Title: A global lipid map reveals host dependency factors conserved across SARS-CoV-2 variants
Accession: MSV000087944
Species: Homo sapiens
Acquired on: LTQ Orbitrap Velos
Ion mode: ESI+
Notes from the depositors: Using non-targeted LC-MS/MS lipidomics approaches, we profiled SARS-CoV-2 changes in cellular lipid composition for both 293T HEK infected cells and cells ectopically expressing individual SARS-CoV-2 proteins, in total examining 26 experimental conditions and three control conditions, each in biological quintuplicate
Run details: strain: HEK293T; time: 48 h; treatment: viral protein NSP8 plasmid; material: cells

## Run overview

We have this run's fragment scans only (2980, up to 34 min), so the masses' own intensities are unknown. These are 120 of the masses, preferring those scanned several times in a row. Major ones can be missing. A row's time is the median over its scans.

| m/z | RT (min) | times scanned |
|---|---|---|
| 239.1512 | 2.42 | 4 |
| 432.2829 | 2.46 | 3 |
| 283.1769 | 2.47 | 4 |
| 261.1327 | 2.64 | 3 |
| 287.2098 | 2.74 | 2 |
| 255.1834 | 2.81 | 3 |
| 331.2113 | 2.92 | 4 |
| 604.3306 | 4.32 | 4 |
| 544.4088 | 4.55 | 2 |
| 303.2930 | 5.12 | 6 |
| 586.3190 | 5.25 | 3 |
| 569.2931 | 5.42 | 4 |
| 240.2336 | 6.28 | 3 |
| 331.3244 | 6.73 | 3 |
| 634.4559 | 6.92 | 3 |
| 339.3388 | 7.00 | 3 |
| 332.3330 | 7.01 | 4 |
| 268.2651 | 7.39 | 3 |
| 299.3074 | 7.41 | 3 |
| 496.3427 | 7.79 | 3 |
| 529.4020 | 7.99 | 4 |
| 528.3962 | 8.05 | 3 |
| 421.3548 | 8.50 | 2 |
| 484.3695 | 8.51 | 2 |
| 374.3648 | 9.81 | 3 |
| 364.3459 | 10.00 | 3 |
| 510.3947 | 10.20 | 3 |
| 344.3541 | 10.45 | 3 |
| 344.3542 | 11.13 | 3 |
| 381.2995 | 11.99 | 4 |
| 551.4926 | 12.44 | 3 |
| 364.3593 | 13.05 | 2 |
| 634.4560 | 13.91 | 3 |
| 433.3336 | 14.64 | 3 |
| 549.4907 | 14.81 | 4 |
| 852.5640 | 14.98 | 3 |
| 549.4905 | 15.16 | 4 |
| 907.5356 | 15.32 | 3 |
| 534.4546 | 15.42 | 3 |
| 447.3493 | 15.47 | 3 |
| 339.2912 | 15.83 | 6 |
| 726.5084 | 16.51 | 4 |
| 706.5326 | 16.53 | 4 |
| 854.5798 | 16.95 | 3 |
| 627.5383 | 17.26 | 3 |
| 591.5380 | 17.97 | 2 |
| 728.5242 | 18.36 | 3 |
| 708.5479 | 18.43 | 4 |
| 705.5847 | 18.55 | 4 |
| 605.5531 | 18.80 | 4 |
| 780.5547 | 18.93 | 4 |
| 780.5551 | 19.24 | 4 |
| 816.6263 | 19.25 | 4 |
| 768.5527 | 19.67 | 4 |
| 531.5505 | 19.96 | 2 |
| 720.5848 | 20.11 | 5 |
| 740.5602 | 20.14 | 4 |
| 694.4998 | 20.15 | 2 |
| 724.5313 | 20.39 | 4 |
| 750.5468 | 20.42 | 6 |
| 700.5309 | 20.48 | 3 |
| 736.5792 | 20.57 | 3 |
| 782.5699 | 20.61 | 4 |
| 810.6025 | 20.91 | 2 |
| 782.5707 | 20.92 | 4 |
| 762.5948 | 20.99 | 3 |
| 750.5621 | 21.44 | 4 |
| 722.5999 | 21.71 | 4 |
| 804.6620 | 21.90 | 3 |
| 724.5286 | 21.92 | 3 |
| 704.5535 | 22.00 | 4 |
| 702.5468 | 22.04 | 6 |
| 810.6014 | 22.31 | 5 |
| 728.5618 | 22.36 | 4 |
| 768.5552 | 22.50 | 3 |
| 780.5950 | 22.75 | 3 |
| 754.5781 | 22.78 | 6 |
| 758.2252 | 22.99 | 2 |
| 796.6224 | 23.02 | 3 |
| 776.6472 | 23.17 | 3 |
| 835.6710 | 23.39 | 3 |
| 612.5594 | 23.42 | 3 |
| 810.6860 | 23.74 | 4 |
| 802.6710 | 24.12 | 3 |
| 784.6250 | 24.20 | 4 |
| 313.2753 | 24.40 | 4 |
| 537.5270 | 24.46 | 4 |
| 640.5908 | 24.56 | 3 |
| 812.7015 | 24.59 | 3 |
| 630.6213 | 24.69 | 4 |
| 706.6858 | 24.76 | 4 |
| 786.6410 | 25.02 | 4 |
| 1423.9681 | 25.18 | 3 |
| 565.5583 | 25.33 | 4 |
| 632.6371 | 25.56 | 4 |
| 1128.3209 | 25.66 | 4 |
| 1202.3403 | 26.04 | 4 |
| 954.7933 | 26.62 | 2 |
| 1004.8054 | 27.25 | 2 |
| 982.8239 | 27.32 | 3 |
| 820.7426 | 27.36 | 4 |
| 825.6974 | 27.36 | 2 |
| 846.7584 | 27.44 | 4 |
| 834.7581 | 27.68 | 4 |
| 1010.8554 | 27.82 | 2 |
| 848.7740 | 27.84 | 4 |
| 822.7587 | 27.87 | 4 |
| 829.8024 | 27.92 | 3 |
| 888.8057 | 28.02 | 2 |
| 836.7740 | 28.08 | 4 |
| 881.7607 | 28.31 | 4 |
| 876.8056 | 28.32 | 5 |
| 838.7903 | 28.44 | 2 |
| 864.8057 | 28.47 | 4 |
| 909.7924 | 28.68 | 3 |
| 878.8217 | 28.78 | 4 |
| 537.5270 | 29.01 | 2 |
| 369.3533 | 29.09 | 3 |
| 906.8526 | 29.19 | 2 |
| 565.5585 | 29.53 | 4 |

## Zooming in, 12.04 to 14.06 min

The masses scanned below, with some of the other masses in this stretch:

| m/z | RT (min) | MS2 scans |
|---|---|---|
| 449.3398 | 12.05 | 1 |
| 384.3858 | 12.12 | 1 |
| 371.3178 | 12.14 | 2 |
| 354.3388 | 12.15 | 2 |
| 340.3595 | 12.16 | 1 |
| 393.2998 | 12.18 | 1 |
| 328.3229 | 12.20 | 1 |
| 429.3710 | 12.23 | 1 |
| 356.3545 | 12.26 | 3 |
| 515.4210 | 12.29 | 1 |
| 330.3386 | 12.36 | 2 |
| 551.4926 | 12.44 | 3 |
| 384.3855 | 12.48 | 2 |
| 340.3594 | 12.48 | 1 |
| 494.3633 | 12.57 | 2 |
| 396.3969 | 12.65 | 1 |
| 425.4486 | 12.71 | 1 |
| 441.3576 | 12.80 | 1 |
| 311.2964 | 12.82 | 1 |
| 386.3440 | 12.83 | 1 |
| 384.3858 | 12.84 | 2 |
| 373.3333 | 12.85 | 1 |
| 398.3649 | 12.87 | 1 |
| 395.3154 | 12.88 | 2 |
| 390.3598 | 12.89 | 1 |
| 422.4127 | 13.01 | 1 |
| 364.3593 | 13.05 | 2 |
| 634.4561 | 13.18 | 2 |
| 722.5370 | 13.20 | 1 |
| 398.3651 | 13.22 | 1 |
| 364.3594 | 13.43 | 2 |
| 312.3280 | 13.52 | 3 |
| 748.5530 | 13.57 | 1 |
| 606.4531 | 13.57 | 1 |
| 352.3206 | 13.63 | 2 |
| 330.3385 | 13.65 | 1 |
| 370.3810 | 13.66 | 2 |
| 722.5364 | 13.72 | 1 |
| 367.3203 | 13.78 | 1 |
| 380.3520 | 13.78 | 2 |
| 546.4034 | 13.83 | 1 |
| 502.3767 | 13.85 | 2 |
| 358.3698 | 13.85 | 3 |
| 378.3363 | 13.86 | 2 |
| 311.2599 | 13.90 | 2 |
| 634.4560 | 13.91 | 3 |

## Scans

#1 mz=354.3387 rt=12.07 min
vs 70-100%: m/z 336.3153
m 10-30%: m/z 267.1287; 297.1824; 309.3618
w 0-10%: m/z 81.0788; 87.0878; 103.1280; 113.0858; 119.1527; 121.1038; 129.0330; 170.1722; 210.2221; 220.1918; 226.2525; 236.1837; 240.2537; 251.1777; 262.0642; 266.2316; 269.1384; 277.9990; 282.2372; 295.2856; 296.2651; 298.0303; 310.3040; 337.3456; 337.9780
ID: Best ion formula, uncertain: C22H44NO2+. A better scan would help confirm this. Some main peaks are unassigned, so the spectrum may be mixed.

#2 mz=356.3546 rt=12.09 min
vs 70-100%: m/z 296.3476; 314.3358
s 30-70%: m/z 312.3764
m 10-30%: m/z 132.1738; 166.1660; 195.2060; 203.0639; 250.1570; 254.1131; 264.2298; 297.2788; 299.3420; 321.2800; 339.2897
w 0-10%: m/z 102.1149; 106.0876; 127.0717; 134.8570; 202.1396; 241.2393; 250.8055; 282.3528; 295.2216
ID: Best ion formula, uncertain: C22H46NO2+. Some main peaks are unassigned, so the spectrum may be mixed.

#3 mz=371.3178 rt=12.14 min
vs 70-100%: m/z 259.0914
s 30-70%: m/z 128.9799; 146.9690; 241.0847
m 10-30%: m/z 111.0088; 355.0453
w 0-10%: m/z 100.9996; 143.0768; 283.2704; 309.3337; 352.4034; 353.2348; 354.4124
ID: Composition C22H43O4+; not identified further. A better scan would help confirm this. Some main peaks are unassigned, so the spectrum may be mixed.

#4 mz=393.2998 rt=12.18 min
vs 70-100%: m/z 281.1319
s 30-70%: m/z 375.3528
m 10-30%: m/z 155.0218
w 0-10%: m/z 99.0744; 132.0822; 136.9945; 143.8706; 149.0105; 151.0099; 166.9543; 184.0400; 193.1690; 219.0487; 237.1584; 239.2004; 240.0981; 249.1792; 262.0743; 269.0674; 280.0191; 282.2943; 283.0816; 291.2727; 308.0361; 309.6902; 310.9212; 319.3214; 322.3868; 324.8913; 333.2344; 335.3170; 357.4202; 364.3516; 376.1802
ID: Composition C22H42NaO4+; not identified further. Another ion of the same compound would help confirm this. Some main peaks are unassigned, so the spectrum may be mixed.

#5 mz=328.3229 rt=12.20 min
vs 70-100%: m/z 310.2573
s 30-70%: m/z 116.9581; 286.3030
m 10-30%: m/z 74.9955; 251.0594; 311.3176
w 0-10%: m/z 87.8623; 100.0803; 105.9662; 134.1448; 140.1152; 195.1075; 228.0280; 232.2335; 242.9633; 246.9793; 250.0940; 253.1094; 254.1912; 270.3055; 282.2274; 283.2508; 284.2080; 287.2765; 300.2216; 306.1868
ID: Best ion formula, uncertain: C20H42NO2+. Some main peaks are unassigned, so the spectrum may be mixed.

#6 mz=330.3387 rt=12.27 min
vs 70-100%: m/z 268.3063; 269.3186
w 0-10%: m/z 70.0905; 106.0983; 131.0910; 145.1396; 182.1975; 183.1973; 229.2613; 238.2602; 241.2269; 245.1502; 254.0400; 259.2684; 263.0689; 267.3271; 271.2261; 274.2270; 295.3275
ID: Best ion formula, uncertain: C20H44NO2+. A better scan would help confirm this.

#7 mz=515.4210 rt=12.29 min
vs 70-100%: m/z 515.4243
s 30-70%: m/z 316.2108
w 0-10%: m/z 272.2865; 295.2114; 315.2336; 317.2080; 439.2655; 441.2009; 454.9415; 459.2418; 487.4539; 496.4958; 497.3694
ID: Best ion formula, uncertain: C30H56N2NaO3+. Another ion of the same compound would help confirm this.

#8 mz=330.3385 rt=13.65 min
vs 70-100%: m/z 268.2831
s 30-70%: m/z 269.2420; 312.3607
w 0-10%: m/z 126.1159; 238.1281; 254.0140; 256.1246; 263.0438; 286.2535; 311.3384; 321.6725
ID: Best ion formula, uncertain: C20H44NO2+. A better scan would help confirm this. Some main peaks are unassigned, so the spectrum may be mixed.

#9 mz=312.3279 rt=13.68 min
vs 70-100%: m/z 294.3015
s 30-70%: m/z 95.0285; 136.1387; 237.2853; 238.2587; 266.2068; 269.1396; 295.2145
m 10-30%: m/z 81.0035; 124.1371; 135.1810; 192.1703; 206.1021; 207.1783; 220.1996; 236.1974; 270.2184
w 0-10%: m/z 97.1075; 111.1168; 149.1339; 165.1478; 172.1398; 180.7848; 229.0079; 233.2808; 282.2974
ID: Best ion formula, uncertain: C20H42NO+. A better scan would help confirm this. Some main peaks are unassigned, so the spectrum may be mixed.

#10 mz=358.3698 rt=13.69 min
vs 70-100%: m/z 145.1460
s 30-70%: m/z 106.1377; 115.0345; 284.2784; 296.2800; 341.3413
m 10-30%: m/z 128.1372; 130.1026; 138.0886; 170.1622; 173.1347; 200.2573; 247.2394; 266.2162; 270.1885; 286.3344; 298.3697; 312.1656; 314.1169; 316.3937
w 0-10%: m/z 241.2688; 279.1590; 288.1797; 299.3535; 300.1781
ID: Best ion formula, uncertain: C22H48NO2+.

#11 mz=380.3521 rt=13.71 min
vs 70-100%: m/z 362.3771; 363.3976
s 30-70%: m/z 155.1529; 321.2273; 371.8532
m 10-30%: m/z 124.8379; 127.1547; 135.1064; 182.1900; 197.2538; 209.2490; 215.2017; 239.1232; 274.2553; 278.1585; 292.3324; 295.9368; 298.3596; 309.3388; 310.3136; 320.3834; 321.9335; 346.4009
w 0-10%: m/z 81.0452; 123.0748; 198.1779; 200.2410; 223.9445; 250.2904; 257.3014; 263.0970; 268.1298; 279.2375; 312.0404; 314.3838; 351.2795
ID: Composition C22H47NNaO2+; not identified further. Another ion of the same compound would help confirm this. Some main peaks are unassigned, so the spectrum may be mixed.

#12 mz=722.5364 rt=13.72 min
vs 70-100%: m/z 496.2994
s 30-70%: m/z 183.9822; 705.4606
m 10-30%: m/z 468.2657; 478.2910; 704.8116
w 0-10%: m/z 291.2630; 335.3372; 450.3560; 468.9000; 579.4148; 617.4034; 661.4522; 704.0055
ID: Best ion formula, uncertain: C38H77NO9P+. A better scan would help confirm this.

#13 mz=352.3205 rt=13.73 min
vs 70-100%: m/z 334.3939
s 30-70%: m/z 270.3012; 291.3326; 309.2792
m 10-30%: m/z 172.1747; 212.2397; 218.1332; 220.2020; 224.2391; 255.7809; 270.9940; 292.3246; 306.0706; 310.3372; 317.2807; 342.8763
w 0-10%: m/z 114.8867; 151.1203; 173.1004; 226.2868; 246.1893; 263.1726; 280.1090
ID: Composition C20H43NNaO2+; not identified further. Another ion of the same compound would help confirm this. Some main peaks are unassigned, so the spectrum may be mixed.

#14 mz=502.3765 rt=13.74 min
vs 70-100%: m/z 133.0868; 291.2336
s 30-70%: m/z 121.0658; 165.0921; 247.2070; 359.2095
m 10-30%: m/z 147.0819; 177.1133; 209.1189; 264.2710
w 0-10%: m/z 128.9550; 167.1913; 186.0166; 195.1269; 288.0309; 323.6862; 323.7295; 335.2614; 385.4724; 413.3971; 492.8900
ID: [M+NH4]+ of C27H48O7; a weak lead is CCCCCCCCCc1ccc(OCCOCCOCCOCCOCCOCCO)cc1 or something close to it. Confidence 0.51. Likely class: Benzene and substituted derivatives.
Annotated peaks: 359.2095 = C18H31O7+ (loss of C9H21N) | 264.2710 = C18H34N+ | 247.2070 = C17H27O+ | 209.1189 = C12H17O3+ | 165.0921 = C10H13O2+ | 147.0819 = C10H11O+ | 121.0658 = C8H9O+
Structure candidates for C27H48O7 [M+NH4]+, most likely first: 37% CCCCCCCCCc1ccc(OCCOCCOCCOCCOCCOCCO)cc1 | 29% CCCCCCC(C)(C)c1ccc(OCCOCCOCCOCCOCCOCCO)cc1 | 4% CCC(C)CCC(CC)c1ccc(OCCOCCOCCOCCOCCOCCO)cc1 | 30% other

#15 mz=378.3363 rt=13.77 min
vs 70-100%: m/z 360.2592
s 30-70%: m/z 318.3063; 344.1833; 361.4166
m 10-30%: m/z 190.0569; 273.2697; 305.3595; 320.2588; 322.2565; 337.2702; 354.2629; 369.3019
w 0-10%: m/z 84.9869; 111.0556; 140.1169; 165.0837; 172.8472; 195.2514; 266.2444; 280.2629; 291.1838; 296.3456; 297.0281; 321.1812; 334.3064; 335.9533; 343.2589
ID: Composition C22H45NNaO2+; not identified further. Another ion of the same compound would help confirm this. Some main peaks are unassigned, so the spectrum may be mixed.

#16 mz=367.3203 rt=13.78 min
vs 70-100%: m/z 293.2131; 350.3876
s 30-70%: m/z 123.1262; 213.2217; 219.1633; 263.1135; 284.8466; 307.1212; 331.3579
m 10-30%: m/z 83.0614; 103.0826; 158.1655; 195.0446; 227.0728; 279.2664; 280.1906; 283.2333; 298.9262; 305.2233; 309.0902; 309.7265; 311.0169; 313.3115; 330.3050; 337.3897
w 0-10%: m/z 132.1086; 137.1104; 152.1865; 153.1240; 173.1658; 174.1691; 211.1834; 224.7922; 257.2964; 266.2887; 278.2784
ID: Low-mass fragments fit 158.1655 C8H20N3+, 83.0614 C4H7N2+.

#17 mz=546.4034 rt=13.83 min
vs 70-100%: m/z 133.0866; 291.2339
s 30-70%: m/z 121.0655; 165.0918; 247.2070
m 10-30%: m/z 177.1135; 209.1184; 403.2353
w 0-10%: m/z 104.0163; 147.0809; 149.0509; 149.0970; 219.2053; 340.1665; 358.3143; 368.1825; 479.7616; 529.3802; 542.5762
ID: [M+NH4]+ of C29H52O8; a weak lead is CCCCCCCCCc1ccc(OCCOCCOCCOCCOCCOCCOCCO)cc1 or something close to it. Confidence 0.51.
Annotated peaks: 403.2353 = C20H35O8+ (loss of C9H21N) | 291.2339 = C19H31O2+ | 247.2070 = C17H27O+ | 209.1184 = C12H17O3+ | 165.0918 = C10H13O2+ | 149.0970 = C10H13O+ | 147.0809 = C10H11O+ | 121.0655 = C8H9O+
Structure candidates for C29H52O8 [M+NH4]+, most likely first: 21% CCCCCCCCCc1ccc(OCCOCCOCCOCCOCCOCCOCCO)cc1 | 17% CCCCCCC(C)(C)c1ccc(OCCOCCOCCOCCOCCOCCOCCO)cc1 | 62% other

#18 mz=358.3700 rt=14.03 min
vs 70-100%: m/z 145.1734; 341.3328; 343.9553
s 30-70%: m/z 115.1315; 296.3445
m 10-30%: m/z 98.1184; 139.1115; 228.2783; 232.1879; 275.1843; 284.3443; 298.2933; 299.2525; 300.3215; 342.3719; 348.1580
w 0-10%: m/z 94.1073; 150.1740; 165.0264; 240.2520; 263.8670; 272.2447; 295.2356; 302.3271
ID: Best ion formula, uncertain: C22H48NO2+.

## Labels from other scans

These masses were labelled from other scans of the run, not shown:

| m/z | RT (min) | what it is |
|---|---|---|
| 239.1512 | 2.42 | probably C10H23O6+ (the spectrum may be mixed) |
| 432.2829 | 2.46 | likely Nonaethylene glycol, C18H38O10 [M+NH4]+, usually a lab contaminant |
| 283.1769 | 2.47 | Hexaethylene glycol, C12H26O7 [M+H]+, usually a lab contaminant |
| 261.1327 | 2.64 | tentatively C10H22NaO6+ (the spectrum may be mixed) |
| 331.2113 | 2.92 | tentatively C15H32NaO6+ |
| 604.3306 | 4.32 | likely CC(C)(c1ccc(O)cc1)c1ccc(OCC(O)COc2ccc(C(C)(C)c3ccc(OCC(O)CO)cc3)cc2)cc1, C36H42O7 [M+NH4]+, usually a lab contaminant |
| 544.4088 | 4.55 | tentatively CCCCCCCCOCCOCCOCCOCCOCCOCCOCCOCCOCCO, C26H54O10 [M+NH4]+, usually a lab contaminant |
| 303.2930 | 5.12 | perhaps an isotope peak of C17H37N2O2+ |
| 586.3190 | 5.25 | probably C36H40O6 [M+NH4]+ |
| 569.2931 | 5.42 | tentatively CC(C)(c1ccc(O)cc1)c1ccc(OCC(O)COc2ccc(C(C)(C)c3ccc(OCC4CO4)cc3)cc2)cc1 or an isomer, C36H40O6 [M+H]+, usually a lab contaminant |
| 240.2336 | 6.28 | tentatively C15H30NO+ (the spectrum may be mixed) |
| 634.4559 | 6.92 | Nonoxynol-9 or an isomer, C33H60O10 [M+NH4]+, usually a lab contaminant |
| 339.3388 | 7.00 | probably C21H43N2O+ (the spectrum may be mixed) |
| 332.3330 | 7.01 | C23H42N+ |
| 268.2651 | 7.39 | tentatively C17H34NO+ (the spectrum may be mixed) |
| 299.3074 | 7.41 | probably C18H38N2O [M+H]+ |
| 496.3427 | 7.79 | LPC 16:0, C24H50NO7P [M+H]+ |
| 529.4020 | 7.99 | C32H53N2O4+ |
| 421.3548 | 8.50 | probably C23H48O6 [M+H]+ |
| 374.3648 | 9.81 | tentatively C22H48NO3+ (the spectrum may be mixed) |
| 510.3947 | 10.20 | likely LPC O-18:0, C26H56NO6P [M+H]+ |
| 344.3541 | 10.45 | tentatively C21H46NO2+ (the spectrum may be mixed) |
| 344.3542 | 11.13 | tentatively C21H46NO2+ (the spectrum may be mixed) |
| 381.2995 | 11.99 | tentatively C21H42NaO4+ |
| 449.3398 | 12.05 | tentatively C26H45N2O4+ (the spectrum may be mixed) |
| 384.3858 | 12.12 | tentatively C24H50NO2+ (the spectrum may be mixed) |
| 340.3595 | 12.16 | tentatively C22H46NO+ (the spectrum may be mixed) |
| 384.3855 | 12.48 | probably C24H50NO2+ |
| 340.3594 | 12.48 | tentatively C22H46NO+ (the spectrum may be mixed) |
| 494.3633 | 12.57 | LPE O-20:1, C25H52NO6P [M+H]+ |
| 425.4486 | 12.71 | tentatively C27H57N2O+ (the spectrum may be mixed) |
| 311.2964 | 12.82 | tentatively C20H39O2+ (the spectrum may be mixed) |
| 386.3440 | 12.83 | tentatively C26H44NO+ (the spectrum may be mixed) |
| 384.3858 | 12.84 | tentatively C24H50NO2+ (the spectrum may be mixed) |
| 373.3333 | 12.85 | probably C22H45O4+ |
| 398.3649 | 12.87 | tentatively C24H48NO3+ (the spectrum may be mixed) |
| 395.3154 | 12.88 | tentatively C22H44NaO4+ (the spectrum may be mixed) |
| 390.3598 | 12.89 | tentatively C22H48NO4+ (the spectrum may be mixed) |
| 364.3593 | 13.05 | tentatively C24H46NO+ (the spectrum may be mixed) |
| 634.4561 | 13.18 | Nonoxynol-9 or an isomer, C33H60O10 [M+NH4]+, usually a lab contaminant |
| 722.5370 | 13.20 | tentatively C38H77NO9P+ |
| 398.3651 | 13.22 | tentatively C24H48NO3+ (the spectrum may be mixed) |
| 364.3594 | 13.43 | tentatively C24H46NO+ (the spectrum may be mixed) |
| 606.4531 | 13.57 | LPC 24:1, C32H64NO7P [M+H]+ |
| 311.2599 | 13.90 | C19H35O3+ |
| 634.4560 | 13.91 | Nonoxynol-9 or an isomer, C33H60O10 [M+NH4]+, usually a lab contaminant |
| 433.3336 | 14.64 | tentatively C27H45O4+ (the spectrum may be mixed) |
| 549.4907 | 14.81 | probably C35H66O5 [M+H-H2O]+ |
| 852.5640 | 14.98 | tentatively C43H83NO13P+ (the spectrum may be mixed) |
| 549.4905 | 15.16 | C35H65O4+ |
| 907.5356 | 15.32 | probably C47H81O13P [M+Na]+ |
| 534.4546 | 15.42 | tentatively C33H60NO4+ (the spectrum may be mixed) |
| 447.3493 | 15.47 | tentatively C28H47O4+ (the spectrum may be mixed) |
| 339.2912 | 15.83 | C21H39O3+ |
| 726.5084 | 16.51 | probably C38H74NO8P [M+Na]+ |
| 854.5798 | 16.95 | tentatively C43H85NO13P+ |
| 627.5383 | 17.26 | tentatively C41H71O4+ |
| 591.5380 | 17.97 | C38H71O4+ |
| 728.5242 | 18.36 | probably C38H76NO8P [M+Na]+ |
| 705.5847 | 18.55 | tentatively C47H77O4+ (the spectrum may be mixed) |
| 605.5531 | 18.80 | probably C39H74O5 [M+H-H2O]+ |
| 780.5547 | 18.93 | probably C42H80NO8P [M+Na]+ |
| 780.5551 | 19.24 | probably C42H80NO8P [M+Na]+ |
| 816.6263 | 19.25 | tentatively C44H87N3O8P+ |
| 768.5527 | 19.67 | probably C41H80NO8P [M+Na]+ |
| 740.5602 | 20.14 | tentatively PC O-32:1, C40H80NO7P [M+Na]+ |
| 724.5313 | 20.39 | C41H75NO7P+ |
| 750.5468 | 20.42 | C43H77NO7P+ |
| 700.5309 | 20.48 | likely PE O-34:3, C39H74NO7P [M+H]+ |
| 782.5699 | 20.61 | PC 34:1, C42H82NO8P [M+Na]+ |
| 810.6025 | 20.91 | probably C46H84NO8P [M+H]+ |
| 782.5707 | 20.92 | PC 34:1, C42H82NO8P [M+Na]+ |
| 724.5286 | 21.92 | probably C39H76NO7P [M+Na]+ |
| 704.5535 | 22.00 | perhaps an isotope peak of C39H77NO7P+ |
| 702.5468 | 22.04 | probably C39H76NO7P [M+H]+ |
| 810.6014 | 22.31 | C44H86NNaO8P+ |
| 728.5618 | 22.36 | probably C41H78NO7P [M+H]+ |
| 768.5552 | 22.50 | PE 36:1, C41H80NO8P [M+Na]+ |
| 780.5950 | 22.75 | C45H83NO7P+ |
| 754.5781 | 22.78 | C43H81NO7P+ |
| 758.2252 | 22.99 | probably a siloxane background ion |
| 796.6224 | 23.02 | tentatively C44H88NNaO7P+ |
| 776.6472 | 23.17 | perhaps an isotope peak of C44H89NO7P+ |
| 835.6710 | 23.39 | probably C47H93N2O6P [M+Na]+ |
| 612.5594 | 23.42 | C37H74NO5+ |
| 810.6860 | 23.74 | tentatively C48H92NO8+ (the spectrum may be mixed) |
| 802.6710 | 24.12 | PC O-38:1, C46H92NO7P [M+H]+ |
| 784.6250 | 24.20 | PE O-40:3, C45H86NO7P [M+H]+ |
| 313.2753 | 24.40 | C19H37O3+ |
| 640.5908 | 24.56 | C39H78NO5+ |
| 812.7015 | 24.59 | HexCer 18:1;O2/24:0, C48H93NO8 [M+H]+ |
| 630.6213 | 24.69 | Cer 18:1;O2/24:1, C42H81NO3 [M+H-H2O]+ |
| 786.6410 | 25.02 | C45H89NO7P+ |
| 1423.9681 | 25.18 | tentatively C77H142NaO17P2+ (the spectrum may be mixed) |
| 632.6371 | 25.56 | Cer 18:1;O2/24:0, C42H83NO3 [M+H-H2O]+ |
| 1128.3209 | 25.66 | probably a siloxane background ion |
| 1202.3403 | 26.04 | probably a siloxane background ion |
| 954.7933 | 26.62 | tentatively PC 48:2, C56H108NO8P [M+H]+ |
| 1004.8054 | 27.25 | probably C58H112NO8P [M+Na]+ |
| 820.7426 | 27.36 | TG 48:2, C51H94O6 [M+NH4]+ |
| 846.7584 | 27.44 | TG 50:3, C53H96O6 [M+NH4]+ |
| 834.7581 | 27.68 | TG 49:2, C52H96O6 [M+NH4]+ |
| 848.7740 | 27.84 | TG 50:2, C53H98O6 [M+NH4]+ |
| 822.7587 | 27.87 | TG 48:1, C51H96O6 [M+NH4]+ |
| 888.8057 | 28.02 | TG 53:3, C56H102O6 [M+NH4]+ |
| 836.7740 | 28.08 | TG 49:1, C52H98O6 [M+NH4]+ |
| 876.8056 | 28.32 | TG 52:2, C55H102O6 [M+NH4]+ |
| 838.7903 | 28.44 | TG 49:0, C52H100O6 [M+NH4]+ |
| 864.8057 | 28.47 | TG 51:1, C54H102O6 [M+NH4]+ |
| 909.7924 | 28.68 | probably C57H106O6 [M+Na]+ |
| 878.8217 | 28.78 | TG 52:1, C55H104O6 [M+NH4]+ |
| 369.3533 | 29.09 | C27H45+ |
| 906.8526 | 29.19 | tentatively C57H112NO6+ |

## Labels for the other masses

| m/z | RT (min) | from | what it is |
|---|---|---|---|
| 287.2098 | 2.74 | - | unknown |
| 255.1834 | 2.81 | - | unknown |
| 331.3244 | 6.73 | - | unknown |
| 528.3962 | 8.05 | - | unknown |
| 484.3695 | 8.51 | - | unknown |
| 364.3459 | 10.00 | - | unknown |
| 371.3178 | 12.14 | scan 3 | probably C22H43O4+ (the spectrum may be mixed) |
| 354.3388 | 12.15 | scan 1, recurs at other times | tentatively C22H44NO2+ (the spectrum may be mixed) (perhaps background, or a peak's tail) |
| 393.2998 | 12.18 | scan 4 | probably C22H42NaO4+ (the spectrum may be mixed) |
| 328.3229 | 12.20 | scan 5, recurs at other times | tentatively C20H42NO2+ (the spectrum may be mixed) (perhaps background, or a peak's tail) |
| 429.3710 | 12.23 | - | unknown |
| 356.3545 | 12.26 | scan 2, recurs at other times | tentatively C22H46NO2+ (the spectrum may be mixed) (perhaps background, or a peak's tail) |
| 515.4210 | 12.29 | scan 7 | tentatively C30H56N2NaO3+ |
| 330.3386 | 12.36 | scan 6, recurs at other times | tentatively C20H44NO2+ (perhaps background, or a peak's tail) |
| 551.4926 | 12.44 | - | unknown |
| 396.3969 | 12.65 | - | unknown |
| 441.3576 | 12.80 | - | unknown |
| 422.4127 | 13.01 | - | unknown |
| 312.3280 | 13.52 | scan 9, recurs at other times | tentatively C20H42NO+ (the spectrum may be mixed) (perhaps background, or a peak's tail) |
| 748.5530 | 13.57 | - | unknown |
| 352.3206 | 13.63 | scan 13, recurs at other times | probably C20H43NNaO2+ (the spectrum may be mixed) (perhaps background, or a peak's tail) |
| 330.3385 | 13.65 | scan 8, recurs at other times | tentatively C20H44NO2+ (the spectrum may be mixed) (perhaps background, or a peak's tail) |
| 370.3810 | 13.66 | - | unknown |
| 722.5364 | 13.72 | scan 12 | tentatively C38H77NO9P+ |
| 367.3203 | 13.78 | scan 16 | unknown |
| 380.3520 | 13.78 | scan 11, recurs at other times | probably C22H47NNaO2+ (the spectrum may be mixed) (perhaps background, or a peak's tail) |
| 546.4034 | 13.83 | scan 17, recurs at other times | tentatively CCCCCCCCCc1ccc(OCCOCCOCCOCCOCCOCCOCCO)cc1 or an isomer, C29H52O8 [M+NH4]+, usually a lab contaminant (perhaps background, or a peak's tail) |
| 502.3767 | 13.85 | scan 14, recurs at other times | tentatively CCCCCCCCCc1ccc(OCCOCCOCCOCCOCCOCCO)cc1 or an isomer, C27H48O7 [M+NH4]+, usually a lab contaminant (perhaps background, or a peak's tail) |
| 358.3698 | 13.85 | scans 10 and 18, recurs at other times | tentatively C22H48NO2+ (perhaps background, or a peak's tail) |
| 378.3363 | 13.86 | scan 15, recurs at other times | probably C22H45NNaO2+ (the spectrum may be mixed) (perhaps background, or a peak's tail) |
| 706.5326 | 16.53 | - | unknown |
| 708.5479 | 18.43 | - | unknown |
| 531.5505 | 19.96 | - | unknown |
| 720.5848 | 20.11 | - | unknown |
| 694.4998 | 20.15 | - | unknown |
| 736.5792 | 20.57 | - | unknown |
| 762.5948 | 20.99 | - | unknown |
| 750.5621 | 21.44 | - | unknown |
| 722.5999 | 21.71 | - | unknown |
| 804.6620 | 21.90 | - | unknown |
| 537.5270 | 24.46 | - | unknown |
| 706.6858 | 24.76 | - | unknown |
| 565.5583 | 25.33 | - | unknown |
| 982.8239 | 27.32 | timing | probably [M+H]+ of the molecule that gives 1004.8054 (C58H112NO8P) |
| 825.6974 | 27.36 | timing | probably [M+Na]+ of the molecule that gives 820.7426 (TG 48:2) |
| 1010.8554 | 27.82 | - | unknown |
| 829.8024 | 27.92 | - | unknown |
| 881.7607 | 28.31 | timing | probably [M+Na]+ of the molecule that gives 876.8056 (TG 52:2) |
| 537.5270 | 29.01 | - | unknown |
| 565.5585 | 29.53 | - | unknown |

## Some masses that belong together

- At 27.25 min, 2 masses probably come from one molecule, C58H112NO8P: 1004.8054 [M+Na]+ and 982.8239 [M+H]+.
- At 27.36 min, 2 masses probably come from one molecule, TG 48:2 (C51H94O6): 820.7426 [M+NH4]+ and 825.6974 [M+Na]+.
- At 28.32 min, 2 masses probably come from one molecule, TG 52:2 (C55H102O6): 876.8056 [M+NH4]+ and 881.7607 [M+Na]+.